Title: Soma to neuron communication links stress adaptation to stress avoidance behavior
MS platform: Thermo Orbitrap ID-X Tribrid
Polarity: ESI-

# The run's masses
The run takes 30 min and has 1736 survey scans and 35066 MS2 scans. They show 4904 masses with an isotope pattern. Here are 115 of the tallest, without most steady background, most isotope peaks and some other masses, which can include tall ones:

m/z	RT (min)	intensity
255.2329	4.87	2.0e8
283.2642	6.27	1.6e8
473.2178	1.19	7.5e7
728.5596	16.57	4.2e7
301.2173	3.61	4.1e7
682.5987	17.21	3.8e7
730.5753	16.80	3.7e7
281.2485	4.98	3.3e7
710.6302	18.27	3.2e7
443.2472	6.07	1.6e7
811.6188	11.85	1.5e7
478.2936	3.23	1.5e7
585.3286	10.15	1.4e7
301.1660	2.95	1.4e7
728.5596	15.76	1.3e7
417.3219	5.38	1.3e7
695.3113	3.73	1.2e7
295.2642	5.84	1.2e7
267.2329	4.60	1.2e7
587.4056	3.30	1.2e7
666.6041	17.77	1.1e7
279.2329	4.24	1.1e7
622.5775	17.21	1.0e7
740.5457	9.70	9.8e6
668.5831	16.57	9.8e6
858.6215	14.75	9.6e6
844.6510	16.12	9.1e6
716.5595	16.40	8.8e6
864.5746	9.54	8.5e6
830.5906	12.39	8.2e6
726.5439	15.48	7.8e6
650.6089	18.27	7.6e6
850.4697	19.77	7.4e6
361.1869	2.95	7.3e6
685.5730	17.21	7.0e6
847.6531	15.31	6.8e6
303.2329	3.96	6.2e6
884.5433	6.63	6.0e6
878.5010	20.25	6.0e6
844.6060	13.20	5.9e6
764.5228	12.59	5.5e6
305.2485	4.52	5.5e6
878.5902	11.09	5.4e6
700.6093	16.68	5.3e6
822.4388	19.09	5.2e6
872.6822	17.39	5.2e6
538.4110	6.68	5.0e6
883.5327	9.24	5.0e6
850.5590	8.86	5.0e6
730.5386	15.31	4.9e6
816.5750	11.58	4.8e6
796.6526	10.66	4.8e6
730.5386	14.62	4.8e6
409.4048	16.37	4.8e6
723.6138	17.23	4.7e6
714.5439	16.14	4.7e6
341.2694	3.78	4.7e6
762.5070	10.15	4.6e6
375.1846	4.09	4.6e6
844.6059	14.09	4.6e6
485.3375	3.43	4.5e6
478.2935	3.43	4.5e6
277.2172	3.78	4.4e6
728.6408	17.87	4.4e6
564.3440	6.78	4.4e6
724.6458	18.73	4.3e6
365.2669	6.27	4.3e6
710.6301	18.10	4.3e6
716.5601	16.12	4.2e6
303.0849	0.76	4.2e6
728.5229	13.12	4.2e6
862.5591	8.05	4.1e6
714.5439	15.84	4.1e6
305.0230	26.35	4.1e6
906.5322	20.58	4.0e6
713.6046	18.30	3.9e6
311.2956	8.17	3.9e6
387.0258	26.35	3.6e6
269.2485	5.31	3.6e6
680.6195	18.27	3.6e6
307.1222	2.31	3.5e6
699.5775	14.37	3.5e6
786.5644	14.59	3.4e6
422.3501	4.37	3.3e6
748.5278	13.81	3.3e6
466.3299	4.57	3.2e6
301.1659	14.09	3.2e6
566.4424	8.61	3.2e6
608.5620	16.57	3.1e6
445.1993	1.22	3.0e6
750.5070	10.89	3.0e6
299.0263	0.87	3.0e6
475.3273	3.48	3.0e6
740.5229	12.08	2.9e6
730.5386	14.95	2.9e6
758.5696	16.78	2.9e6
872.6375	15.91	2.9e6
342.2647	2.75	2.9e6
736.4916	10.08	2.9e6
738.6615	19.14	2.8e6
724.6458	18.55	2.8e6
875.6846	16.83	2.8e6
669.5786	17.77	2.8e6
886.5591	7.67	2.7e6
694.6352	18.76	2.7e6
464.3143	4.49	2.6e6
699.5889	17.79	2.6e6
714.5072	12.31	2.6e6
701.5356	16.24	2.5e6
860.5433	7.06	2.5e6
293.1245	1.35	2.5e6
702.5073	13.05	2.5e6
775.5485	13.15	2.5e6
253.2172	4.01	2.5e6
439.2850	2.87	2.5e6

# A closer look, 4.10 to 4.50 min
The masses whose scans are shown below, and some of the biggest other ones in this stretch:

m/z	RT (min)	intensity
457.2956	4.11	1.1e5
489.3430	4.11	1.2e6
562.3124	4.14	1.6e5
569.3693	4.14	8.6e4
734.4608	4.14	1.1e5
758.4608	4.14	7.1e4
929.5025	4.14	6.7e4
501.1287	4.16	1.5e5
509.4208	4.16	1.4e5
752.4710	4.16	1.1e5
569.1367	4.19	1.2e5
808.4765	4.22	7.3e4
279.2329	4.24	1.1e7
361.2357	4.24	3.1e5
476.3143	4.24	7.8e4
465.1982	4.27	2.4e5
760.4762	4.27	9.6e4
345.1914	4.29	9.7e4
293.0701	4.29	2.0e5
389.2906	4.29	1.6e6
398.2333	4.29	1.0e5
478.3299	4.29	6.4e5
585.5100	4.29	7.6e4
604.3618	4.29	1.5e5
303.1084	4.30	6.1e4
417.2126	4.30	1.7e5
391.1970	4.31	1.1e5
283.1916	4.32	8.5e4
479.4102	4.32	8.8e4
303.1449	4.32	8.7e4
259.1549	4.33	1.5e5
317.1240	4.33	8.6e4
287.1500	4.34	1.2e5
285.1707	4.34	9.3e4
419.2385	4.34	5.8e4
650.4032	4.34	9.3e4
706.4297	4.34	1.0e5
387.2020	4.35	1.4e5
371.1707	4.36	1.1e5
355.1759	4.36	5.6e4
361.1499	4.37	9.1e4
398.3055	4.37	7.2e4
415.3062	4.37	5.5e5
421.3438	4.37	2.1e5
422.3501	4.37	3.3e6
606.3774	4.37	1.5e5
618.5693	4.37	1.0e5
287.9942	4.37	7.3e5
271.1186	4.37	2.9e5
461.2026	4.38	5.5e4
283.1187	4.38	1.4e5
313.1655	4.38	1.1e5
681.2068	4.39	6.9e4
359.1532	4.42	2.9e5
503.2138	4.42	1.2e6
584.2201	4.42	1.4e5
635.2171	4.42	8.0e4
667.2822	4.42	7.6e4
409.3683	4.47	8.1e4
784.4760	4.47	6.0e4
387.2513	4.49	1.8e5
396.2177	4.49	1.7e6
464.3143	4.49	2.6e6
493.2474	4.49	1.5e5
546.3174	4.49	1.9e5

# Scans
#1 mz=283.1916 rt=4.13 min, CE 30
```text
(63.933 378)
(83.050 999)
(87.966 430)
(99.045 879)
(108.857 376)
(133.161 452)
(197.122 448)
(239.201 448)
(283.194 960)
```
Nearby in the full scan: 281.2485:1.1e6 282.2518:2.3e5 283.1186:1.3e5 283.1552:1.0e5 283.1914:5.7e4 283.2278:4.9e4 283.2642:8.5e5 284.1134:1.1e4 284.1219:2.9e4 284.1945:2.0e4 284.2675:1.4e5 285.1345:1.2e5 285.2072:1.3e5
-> The ion is C16H27O4-. This scan alone may not settle the call. The spectrum may be mixed.
Annotated peaks: 83.050 = C5H7O- | 99.045 = C5H7O2- | 239.201 = C15H27O2- (loss of CO2) | 283.194 = precursor

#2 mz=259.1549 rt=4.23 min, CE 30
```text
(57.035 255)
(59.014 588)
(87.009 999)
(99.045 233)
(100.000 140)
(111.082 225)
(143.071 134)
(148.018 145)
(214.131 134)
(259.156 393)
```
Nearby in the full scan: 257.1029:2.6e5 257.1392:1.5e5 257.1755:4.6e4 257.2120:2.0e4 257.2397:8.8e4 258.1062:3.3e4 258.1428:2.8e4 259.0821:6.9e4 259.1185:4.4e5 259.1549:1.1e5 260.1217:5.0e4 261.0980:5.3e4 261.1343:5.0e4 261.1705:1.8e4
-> The ion is C13H23O5-.
Annotated peaks: 57.035 = C3H5O- | 59.014 = C2H3O2- | 87.009 = C3H3O3- | 99.045 = C5H7O2- | 111.082 = C7H11O- | 143.071 = C7H11O3- | 259.156 = precursor

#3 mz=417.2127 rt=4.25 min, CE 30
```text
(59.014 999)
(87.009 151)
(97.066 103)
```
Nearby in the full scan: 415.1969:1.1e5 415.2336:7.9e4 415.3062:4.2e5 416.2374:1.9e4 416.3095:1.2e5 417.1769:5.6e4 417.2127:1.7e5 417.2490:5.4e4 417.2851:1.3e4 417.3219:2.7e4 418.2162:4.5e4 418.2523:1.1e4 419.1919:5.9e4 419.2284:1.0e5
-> The ion is C20H33O9-.
Annotated peaks: 59.014 = C2H3O2- | 87.009 = C3H3O3- | 97.066 = C6H9O-

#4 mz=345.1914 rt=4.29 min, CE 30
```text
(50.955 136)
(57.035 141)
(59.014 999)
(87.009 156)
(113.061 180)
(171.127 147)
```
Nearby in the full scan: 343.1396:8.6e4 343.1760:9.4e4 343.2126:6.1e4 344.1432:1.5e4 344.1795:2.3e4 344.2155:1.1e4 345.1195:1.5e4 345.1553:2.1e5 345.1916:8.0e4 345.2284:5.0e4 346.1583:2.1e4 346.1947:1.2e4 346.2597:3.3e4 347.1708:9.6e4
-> The ion is C17H29O7-.
Annotated peaks: 57.035 = C3H5O- | 59.014 = C2H3O2- | 87.009 = C3H3O3- | 113.061 = C6H9O2-

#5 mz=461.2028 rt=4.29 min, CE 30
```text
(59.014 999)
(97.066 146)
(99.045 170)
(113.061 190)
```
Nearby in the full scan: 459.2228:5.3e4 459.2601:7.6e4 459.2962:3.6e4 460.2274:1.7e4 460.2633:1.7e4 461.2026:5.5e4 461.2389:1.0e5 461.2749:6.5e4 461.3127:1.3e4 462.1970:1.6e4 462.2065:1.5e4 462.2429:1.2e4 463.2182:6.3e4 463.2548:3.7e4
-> The ion is C21H33O11-.
Annotated peaks: 59.014 = C2H3O2- | 97.066 = C6H9O- | 99.045 = C5H7O2- | 113.061 = C6H9O2-

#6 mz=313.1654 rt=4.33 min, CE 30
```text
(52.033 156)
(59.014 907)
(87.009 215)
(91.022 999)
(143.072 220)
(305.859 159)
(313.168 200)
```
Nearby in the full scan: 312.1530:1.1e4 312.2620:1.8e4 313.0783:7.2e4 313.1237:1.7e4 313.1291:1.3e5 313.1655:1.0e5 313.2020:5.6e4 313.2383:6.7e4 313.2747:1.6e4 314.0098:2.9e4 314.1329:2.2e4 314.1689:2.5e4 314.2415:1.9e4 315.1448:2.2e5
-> Best ion formula, uncertain: C16H25O6-. This scan alone may not settle the call. The spectrum may be mixed.
Annotated peaks: 59.014 = C2H3O2- | 87.009 = C3H3O3- | 143.072 = C7H11O3- | 313.168 = precursor

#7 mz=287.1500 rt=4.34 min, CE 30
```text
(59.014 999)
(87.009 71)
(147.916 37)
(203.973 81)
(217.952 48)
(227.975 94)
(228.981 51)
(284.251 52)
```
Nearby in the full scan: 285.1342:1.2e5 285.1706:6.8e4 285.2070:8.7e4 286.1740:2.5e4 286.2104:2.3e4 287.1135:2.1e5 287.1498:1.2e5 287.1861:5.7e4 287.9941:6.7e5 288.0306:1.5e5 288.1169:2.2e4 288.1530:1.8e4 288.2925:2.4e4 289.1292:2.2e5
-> Best ion formula, uncertain: C14H23O6-. The spectrum may be mixed.
Annotated peaks: 59.014 = C2H3O2- | 87.009 = C3H3O3-

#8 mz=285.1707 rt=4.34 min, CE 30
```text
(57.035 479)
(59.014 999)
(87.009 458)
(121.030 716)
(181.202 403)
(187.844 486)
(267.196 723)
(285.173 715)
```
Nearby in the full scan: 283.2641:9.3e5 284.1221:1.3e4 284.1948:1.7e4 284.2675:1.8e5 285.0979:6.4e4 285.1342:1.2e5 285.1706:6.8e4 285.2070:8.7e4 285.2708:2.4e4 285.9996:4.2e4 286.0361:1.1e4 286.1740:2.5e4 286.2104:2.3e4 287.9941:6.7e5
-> Best ion formula, uncertain: C15H25O5-. The spectrum may be mixed.
Annotated peaks: 57.035 = C3H5O- | 59.014 = C2H3O2- | 87.009 = C3H3O3- | 121.030 = C7H5O2- | 285.173 = precursor

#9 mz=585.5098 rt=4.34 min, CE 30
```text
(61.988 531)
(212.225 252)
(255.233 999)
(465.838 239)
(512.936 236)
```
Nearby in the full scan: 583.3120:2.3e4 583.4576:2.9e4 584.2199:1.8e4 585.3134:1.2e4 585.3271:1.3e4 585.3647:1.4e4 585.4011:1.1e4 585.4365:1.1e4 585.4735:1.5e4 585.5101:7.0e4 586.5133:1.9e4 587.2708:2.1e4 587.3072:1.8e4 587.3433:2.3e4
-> Best ion formula, uncertain: C35H69O6-. Some main peaks are unassigned, so the spectrum may be mixed. The spectrum may be mixed.

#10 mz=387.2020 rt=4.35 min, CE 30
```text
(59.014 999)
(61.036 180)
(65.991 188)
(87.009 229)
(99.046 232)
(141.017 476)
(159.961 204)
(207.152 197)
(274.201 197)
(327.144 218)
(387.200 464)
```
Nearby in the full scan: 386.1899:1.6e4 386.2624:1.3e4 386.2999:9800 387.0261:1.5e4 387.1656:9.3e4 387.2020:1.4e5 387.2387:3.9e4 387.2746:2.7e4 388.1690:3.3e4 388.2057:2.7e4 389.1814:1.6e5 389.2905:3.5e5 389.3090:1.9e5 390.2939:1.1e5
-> Best ion formula, uncertain: C19H31O8-. The spectrum may be mixed.

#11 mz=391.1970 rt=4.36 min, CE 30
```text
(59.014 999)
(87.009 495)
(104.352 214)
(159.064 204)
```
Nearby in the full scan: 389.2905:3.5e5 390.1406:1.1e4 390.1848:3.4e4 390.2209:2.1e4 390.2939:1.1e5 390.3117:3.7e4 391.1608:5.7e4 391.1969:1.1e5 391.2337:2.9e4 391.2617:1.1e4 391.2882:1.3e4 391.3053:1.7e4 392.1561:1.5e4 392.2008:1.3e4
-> The ion is C18H31O9-. This scan alone may not settle the call. The spectrum may be mixed.
Annotated peaks: 59.014 = C2H3O2- | 87.009 = C3H3O3-

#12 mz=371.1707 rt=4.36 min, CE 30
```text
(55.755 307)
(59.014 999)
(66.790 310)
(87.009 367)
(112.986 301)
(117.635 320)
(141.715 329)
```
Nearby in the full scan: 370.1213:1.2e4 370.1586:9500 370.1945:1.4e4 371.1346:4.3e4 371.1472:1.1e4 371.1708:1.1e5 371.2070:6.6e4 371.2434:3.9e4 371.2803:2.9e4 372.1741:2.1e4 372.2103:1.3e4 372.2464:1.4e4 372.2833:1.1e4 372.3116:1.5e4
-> Best ion formula, uncertain: C18H27O8-. Some main peaks are unassigned, so the spectrum may be mixed. The spectrum may be mixed.

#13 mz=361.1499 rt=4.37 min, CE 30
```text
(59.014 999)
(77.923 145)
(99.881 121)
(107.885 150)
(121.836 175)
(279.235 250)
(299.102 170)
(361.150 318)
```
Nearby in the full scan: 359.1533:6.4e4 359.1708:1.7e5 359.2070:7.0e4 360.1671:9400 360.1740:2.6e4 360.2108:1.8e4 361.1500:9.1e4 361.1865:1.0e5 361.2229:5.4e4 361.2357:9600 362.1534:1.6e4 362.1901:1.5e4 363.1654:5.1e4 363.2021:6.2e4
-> Best ion formula, uncertain: C16H25O9-. The spectrum may be mixed.

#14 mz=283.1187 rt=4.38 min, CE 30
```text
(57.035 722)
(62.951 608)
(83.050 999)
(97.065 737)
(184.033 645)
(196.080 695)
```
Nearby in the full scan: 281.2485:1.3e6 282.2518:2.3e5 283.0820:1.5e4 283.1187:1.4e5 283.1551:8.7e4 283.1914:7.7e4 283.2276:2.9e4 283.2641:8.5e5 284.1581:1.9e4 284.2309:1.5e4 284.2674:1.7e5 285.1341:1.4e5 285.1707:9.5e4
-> Best ion formula, uncertain: C14H19O6-. The spectrum may be mixed.
Annotated peaks: 57.035 = C3H5O- | 83.050 = C5H7O- | 97.065 = C6H9O-

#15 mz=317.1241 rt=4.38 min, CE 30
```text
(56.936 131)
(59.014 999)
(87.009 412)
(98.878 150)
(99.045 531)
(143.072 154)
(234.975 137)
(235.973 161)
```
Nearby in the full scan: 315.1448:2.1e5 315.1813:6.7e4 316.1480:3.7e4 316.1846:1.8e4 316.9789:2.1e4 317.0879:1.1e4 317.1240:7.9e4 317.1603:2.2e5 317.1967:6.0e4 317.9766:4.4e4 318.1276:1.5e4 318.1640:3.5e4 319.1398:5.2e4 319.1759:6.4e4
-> The ion is C14H21O8-. This scan alone may not settle the call. The spectrum may be mixed.
Annotated peaks: 59.014 = C2H3O2- | 87.009 = C3H3O3- | 99.045 = C5H7O2- | 143.072 = C7H11O3-

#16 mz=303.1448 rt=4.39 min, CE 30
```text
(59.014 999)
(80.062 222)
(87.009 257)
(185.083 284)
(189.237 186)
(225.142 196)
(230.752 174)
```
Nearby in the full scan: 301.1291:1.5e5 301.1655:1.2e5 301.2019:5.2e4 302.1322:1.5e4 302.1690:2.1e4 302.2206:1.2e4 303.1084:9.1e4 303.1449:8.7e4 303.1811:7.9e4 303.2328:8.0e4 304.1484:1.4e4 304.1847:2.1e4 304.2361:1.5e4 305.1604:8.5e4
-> The ion is C14H23O7-. This scan alone may not settle the call. The spectrum may be mixed.
Annotated peaks: 59.014 = C2H3O2- | 87.009 = C3H3O3-

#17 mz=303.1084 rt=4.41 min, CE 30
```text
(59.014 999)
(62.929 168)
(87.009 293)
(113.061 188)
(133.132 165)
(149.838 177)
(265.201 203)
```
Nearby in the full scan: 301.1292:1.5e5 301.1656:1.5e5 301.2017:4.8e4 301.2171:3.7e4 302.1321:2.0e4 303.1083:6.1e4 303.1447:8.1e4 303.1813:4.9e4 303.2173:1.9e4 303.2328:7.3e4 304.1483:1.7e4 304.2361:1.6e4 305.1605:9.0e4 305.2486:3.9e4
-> Best ion formula, uncertain: C13H19O8-. The spectrum may be mixed.
Annotated peaks: 59.014 = C2H3O2- | 87.009 = C3H3O3- | 113.061 = C6H9O2-

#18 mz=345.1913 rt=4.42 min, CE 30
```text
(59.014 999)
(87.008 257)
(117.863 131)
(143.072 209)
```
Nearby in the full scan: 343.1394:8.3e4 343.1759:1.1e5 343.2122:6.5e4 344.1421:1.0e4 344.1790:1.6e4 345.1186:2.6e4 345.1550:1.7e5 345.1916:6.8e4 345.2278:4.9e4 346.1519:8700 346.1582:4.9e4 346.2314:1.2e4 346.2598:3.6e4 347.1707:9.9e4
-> The ion is C17H29O7-.
Annotated peaks: 59.014 = C2H3O2- | 87.008 = C3H3O3- | 143.072 = C7H11O3-

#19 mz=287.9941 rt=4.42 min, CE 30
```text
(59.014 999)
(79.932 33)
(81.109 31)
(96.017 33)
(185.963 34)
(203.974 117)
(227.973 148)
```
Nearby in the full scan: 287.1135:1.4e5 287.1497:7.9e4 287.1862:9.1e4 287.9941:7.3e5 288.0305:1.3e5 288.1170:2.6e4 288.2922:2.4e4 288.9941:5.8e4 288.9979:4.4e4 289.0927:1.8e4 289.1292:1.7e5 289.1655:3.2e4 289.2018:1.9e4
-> Ranked ion formulas (unconfirmed): C8H8N3O5P2-, score 0.62; C6H11NO8PS-, score 0.31. Top candidate: [M-H]- of C8H9N3O5P2. Assuming C8H8N3O5P2-: fragment formulas: 227.973 C6H4N3O3P2-, 203.974 C4H4N3O3P2-, 59.014 C2H3O2-. Mass differences fit C2H4O2 to 227.973.

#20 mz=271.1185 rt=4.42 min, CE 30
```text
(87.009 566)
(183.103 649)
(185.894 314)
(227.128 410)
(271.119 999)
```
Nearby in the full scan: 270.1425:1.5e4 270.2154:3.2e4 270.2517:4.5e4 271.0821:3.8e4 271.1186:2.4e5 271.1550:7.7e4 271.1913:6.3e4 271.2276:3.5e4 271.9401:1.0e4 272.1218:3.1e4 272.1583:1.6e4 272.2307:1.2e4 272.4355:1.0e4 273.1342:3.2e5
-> The ion is C13H19O6-.
Annotated peaks: 87.009 = C3H3O3- | 183.103 = C10H15O3- (loss of C3H4O3) | 227.128 = C12H19O4- (loss of CO2) | 271.119 = precursor

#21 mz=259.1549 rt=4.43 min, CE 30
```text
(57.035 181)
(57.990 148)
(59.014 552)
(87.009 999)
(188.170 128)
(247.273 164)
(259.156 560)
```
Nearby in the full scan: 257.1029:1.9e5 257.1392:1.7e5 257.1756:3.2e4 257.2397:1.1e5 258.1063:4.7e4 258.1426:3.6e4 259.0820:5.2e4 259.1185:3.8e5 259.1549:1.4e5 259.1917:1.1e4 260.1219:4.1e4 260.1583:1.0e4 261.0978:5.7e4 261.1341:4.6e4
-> The ion is C13H23O5-.
Annotated peaks: 57.035 = C3H5O- | 59.014 = C2H3O2- | 87.009 = C3H3O3- | 259.156 = precursor

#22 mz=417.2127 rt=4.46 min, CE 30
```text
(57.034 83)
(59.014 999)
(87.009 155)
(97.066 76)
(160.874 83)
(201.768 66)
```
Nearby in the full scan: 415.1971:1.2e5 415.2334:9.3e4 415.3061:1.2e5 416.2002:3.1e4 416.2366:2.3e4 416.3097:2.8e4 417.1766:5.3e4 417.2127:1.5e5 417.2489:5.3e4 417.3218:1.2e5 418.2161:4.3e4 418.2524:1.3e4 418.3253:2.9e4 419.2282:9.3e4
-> The ion is C20H33O9-.
Annotated peaks: 57.034 = C3H5O- | 59.014 = C2H3O2- | 87.009 = C3H3O3- | 97.066 = C6H9O-

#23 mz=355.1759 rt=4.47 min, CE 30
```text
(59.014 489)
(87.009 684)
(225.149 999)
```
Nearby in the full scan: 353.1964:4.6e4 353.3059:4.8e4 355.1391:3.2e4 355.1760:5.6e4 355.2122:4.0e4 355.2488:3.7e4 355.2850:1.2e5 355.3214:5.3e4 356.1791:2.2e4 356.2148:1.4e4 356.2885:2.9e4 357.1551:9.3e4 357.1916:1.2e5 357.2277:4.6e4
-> The ion is C18H27O7-.
Annotated peaks: 59.014 = C2H3O2- | 87.009 = C3H3O3- | 225.149 = C13H21O3-

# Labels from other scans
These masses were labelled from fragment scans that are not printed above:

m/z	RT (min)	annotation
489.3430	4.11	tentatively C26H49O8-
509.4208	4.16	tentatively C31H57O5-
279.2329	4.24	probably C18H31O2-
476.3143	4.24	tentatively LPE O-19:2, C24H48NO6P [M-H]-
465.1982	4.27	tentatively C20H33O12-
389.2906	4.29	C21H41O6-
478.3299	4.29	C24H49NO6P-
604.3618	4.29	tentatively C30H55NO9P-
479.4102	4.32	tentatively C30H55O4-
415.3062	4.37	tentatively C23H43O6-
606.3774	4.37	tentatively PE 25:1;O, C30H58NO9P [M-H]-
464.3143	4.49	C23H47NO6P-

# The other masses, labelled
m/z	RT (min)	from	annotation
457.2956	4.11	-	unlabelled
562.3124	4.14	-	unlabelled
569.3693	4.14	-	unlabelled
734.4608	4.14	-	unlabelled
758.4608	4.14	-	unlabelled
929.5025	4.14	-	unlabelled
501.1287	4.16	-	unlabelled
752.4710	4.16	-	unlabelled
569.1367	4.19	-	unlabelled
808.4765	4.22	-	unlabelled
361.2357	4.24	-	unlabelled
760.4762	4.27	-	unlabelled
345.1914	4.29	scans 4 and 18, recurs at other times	C17H29O7- (perhaps background, or a peak's tail)
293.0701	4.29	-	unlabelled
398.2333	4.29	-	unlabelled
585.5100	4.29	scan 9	tentatively C35H69O6- (the spectrum may be mixed)
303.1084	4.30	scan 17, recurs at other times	tentatively C13H19O8- (the spectrum may be mixed) (perhaps background, or a peak's tail)
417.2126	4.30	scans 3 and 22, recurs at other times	C20H33O9- (perhaps background, or a peak's tail)
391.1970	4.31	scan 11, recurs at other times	probably C18H31O9- (the spectrum may be mixed) (perhaps background, or a peak's tail)
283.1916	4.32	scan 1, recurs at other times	probably C16H27O4- (the spectrum may be mixed) (perhaps background, or a peak's tail)
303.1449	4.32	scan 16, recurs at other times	probably C14H23O7- (the spectrum may be mixed) (perhaps background, or a peak's tail)
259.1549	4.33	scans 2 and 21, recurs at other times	C13H23O5- (perhaps background, or a peak's tail)
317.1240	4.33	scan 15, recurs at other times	probably C14H21O8- (the spectrum may be mixed) (perhaps background, or a peak's tail)
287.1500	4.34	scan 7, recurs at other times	tentatively C14H23O6- (the spectrum may be mixed) (perhaps background, or a peak's tail)
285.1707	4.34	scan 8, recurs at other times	tentatively C15H25O5- (the spectrum may be mixed) (perhaps background, or a peak's tail)
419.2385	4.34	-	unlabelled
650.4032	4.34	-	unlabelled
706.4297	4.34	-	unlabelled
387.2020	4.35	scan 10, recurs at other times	tentatively C19H31O8- (the spectrum may be mixed) (perhaps background, or a peak's tail)
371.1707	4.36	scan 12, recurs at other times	tentatively C18H27O8- (the spectrum may be mixed) (perhaps background, or a peak's tail)
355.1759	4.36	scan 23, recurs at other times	C18H27O7- (perhaps background, or a peak's tail)
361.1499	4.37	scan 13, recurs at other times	tentatively C16H25O9- (the spectrum may be mixed) (perhaps background, or a peak's tail)
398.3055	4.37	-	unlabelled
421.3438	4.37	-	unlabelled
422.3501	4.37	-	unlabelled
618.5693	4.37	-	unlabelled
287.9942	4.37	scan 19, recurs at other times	unlabelled (perhaps background, or a peak's tail)
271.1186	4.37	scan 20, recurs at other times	C13H19O6- (perhaps background, or a peak's tail)
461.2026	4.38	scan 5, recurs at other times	C21H33O11- (perhaps background, or a peak's tail)
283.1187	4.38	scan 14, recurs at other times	tentatively C14H19O6- (the spectrum may be mixed) (perhaps background, or a peak's tail)
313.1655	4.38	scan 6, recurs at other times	tentatively C16H25O6- (the spectrum may be mixed) (perhaps background, or a peak's tail)
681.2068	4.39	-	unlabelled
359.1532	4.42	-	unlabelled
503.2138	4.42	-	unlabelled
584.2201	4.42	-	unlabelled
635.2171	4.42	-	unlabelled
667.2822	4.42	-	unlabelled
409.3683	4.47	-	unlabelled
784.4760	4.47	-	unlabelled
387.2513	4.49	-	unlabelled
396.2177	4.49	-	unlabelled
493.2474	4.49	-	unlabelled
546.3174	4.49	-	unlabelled